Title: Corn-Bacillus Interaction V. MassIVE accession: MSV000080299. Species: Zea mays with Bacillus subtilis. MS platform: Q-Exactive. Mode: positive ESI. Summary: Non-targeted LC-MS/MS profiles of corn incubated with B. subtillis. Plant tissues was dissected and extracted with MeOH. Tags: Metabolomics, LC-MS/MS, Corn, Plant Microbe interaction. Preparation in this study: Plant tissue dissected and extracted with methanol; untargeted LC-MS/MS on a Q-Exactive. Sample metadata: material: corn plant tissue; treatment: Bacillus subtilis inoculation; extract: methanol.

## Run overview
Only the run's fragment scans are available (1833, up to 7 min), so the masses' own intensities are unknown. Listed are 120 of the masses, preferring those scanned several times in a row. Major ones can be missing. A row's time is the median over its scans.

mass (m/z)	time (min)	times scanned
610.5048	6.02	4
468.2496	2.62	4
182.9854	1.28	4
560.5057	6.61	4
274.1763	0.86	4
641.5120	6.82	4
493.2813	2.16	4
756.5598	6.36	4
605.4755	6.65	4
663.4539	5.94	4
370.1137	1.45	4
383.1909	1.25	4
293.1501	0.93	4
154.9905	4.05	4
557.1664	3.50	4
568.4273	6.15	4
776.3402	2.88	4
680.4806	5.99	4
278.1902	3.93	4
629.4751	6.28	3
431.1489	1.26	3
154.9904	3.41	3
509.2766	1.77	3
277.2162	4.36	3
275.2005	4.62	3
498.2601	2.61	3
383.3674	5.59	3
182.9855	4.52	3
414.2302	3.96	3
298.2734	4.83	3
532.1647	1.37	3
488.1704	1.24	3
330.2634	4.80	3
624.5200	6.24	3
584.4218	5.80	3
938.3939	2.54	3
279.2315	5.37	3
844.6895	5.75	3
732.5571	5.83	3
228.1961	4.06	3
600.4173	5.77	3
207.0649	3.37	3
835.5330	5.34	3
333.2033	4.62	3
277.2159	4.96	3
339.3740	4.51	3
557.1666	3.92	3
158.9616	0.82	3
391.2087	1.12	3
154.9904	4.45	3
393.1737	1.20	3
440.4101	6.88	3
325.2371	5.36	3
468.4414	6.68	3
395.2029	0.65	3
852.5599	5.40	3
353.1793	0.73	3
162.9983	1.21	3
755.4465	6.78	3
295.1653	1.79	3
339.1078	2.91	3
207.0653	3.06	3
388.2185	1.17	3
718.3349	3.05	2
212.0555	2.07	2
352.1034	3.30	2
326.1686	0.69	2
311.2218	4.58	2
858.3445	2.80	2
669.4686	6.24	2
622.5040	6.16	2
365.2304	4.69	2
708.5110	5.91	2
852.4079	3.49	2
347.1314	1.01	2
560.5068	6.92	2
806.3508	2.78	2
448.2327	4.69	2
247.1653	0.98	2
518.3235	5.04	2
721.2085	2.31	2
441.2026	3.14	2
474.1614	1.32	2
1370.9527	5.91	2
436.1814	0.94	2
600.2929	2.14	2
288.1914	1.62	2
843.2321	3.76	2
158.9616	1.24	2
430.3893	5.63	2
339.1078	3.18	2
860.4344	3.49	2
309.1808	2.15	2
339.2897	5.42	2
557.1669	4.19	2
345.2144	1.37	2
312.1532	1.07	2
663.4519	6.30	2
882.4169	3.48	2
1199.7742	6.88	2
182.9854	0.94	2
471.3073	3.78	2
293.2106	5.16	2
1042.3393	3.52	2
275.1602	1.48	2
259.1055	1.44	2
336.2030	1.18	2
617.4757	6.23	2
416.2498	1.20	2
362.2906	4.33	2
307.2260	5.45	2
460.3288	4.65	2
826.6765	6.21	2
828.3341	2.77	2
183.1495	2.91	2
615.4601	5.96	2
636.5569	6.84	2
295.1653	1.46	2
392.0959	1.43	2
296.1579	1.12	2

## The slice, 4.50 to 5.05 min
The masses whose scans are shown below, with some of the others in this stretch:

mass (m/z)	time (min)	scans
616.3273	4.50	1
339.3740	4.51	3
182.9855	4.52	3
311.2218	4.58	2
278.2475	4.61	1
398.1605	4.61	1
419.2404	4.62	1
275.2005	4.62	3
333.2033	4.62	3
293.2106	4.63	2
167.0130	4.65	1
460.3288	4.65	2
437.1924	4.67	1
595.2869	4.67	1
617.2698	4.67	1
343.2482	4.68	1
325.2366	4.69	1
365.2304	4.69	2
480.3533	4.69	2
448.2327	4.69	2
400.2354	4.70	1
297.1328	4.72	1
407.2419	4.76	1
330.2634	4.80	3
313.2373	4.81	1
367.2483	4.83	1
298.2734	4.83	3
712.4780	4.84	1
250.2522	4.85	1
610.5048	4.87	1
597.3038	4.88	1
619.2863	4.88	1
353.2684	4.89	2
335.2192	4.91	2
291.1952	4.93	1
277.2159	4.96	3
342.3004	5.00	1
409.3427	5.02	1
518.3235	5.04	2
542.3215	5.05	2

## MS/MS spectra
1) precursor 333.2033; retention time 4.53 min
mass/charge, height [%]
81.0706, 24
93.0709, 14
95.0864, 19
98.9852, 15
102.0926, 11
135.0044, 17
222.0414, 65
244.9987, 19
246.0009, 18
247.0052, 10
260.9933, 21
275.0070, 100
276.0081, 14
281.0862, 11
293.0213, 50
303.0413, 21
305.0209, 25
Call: By mass alone: 95.0864 C7H11+, 93.0709 C7H9+, 81.0706 C6H9+.

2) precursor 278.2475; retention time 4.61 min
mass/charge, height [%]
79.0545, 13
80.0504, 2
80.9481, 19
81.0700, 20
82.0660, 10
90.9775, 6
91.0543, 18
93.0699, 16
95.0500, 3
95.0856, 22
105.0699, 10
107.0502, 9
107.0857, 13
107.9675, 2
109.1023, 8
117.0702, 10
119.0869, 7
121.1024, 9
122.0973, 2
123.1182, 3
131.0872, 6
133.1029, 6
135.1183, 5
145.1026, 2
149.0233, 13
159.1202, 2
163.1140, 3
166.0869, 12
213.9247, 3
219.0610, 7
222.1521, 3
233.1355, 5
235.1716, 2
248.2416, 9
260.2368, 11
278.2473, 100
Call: Peaks explained: 95.0856 C7H11+, 93.0699 C7H9+, 91.0543 C7H7+, 81.0700 C6H9+. The ion is C18H32NO+. (p = 0.97).
Structure candidates for C18H31NO [M+H]+, most likely first: 9% Lepadin B, CCCCC=CC=CC1CCCC2NC(C)C(O)CC12; 91% something else

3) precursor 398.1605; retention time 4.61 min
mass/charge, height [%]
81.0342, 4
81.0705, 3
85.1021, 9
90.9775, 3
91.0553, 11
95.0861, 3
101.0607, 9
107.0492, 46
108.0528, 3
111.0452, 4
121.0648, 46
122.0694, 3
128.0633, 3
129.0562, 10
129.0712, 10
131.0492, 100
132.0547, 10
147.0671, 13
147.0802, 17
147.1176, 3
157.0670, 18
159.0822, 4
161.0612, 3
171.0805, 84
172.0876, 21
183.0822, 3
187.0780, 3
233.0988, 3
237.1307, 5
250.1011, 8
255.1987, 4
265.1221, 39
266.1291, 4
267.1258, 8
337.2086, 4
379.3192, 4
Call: By mass alone: 101.0607 C5H9O2+, 91.0553 C7H7+, 85.1021 C6H13+.

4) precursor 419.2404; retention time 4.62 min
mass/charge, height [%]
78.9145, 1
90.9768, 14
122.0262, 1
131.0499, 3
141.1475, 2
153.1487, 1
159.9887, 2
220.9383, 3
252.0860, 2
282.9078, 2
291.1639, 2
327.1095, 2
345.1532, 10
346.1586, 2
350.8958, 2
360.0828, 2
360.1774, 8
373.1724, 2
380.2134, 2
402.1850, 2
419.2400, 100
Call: Tentative composition C22H36NaO6+. This ion alone may not settle the call.

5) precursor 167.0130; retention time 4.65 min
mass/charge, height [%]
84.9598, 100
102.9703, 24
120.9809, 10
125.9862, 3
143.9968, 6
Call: Likely inorganic or metal-containing ion. (p = 0.80)

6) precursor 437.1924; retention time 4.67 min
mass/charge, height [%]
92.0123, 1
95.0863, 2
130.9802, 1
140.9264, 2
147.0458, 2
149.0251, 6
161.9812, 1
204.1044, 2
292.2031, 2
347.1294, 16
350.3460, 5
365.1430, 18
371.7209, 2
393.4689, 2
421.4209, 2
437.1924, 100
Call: Tentative composition C24H30NaO6+. A better scan would help confirm this.

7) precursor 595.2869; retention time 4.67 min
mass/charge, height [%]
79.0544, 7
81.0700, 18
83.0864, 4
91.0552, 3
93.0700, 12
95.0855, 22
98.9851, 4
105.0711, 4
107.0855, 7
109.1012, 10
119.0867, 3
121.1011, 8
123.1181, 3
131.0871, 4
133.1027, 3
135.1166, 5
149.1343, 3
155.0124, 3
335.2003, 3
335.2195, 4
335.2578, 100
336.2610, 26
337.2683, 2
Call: Probably LPI 18:3, C27H47O12P, as [M+H]+. (p = 0.73)

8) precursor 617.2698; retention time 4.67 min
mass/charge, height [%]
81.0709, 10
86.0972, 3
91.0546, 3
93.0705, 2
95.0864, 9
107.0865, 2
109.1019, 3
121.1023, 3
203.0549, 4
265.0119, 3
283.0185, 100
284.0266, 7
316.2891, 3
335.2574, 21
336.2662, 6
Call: Appears at about the same time as scan 7, and together they fit one molecule, C27H47O12P, as [M+H]+ there and [M+Na]+ here. Tentatively the lipid LPI 18:3 (C27H47O12P, [M+Na]+). (p = 0.64)

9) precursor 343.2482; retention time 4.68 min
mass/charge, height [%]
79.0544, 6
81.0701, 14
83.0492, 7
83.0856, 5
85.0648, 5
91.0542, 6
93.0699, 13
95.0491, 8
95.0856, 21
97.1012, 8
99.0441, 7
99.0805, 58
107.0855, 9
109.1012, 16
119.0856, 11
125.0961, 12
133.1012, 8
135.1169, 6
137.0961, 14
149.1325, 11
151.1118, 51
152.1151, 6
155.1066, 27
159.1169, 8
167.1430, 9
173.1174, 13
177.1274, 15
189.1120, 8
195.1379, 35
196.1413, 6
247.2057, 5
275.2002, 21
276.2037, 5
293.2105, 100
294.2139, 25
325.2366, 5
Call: Peaks explained: 293.2105 C18H29O3+, 195.1379 C12H19O2+, 151.1118 C10H15O+, 99.0805 C6H11O+. Tentatively the lipid FA 18:2;O3 methyl ester (C19H34O5, [M+H]+). (p = 0.51)

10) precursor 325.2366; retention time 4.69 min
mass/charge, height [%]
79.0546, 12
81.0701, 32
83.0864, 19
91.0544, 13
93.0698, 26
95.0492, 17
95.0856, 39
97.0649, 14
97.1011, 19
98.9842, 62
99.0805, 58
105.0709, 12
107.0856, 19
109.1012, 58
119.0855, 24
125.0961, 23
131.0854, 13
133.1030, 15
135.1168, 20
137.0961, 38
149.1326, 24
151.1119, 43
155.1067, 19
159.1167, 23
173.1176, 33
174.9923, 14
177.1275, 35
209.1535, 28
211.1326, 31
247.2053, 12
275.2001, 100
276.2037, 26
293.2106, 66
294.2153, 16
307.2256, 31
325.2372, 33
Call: Appears at about the same time as scan 9, and the two masses fit one molecule, C19H34O5, as [M+H]+ there and [M+H-H2O]+ here. Going by this scan only: Tentatively the lipid FA 18:3;O2 methyl ester (C19H32O4, [M+H]+). (p = 0.51)

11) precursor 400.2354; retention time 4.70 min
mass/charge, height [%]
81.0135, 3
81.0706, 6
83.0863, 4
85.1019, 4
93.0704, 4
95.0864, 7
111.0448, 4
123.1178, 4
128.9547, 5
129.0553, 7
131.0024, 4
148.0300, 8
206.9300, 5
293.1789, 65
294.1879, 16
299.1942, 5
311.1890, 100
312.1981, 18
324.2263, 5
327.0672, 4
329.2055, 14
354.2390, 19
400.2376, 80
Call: By mass alone: 129.0553 C6H9O3+, 95.0864 C7H11+, 81.0706 C6H9+.

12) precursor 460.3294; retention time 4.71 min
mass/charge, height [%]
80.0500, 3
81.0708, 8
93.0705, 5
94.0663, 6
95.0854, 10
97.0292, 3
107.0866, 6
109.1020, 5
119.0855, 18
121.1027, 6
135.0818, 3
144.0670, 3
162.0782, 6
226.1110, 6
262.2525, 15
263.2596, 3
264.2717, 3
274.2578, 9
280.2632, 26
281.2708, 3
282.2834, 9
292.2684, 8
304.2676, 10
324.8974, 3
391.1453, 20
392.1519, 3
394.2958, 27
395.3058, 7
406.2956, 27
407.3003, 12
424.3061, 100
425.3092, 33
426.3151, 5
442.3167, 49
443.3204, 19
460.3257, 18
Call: Tentative composition C24H46NO7+. A better scan would help confirm this. (p = 0.76)

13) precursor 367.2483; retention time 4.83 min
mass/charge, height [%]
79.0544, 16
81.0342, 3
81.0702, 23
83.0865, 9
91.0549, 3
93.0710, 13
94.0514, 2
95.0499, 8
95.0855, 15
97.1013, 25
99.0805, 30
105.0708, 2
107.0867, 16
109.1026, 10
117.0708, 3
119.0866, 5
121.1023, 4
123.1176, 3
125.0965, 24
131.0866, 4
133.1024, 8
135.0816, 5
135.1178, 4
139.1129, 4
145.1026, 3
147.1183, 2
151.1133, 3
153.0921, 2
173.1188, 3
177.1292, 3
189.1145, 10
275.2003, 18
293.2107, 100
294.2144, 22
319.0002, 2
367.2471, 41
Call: The ion is C21H35O5+. (p = 0.96)

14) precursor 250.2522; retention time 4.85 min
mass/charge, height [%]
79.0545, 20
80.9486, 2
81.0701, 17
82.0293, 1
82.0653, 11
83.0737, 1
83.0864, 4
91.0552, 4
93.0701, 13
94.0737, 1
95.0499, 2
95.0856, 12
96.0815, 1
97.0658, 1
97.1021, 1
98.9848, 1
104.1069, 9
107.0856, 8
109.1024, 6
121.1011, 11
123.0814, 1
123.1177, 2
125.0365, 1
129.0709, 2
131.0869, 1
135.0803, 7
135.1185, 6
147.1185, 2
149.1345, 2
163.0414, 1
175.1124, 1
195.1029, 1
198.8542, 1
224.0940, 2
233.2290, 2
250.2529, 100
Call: Assigned ions: 121.1011 C9H13+, 95.0856 C7H11+, 93.0701 C7H9+, 82.0653 C5H8N+, 81.0701 C6H9+, 79.0545 C6H7+. The ion is C17H32N+. (p = 0.99)

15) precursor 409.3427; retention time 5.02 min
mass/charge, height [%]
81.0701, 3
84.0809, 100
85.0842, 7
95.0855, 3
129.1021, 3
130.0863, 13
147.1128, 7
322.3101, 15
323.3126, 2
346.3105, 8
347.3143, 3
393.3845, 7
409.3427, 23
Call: Ion C24H45N2O3+, likely [M+H]+ of C24H44N2O3; structure open. (p = 0.96) Class: Carboxylic acids and derivatives.

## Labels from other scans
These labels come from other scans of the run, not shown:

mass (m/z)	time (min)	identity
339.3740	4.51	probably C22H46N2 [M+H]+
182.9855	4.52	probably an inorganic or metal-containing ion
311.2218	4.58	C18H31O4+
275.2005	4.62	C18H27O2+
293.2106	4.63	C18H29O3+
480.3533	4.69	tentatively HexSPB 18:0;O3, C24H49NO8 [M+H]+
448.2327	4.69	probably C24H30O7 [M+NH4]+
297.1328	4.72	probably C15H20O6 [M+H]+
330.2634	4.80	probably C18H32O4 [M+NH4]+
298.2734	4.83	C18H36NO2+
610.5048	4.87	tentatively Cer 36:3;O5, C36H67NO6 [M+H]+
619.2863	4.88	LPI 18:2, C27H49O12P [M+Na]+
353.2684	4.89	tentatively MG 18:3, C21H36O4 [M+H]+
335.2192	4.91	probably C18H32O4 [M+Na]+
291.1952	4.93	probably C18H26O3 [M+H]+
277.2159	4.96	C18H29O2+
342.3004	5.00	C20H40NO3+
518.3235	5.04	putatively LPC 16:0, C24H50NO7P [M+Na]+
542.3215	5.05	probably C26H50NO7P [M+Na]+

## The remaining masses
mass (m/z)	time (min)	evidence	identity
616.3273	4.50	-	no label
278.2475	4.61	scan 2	C18H32NO+
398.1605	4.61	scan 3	no label
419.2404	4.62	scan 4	tentatively C22H36NaO6+
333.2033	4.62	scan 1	no label
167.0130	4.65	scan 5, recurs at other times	probably an inorganic or metal-containing ion (perhaps background, or a peak's tail)
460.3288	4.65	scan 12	tentatively C24H46NO7+
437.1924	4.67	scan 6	tentatively C24H30NaO6+
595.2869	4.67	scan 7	likely LPI 18:3, C27H47O12P [M+H]+
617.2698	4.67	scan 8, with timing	probably [M+Na]+ of the molecule that gives 595.2869 (likely LPI 18:3)
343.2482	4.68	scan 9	tentatively FA 18:2;O3 methyl ester, C19H34O5 [M+H]+
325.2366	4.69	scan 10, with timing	tentatively FA 18:3;O2 methyl ester, C19H32O4 [M+H]+, though it may just be [M+H-H2O]+ of the molecule that gives 343.2482 (tentatively FA 18:2;O3 methyl ester)
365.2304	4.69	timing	probably [M+Na]+ of the molecule that gives 343.2482 (tentatively FA 18:2;O3 methyl ester)
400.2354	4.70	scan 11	no label
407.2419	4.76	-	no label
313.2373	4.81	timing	probably [M+H]+ of the molecule that gives 330.2634 (C18H32O4)
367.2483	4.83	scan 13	C21H35O5+
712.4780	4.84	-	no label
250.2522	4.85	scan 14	C17H32N+
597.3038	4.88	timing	probably [M+H]+ of the molecule that gives 619.2863 (LPI 18:2)
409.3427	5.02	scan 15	probably C24H44N2O3 [M+H]+

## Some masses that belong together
- At 4.67 min, 2 masses probably come from one molecule, likely LPI 18:3 (C27H47O12P): 595.2869 [M+H]+ and 617.2698 [M+Na]+.
- At 4.68 min, 2 masses probably come from one molecule, tentatively FA 18:2;O3 methyl ester (C19H34O5): 343.2482 [M+H]+ and 365.2304 [M+Na]+.
- At 4.80 min, 2 masses probably come from one molecule, C18H32O4: 330.2634 [M+NH4]+ and 313.2373 [M+H]+.
- At 4.88 min, 2 masses probably come from one molecule, LPI 18:2 (C27H49O12P): 619.2863 [M+Na]+ and 597.3038 [M+H]+.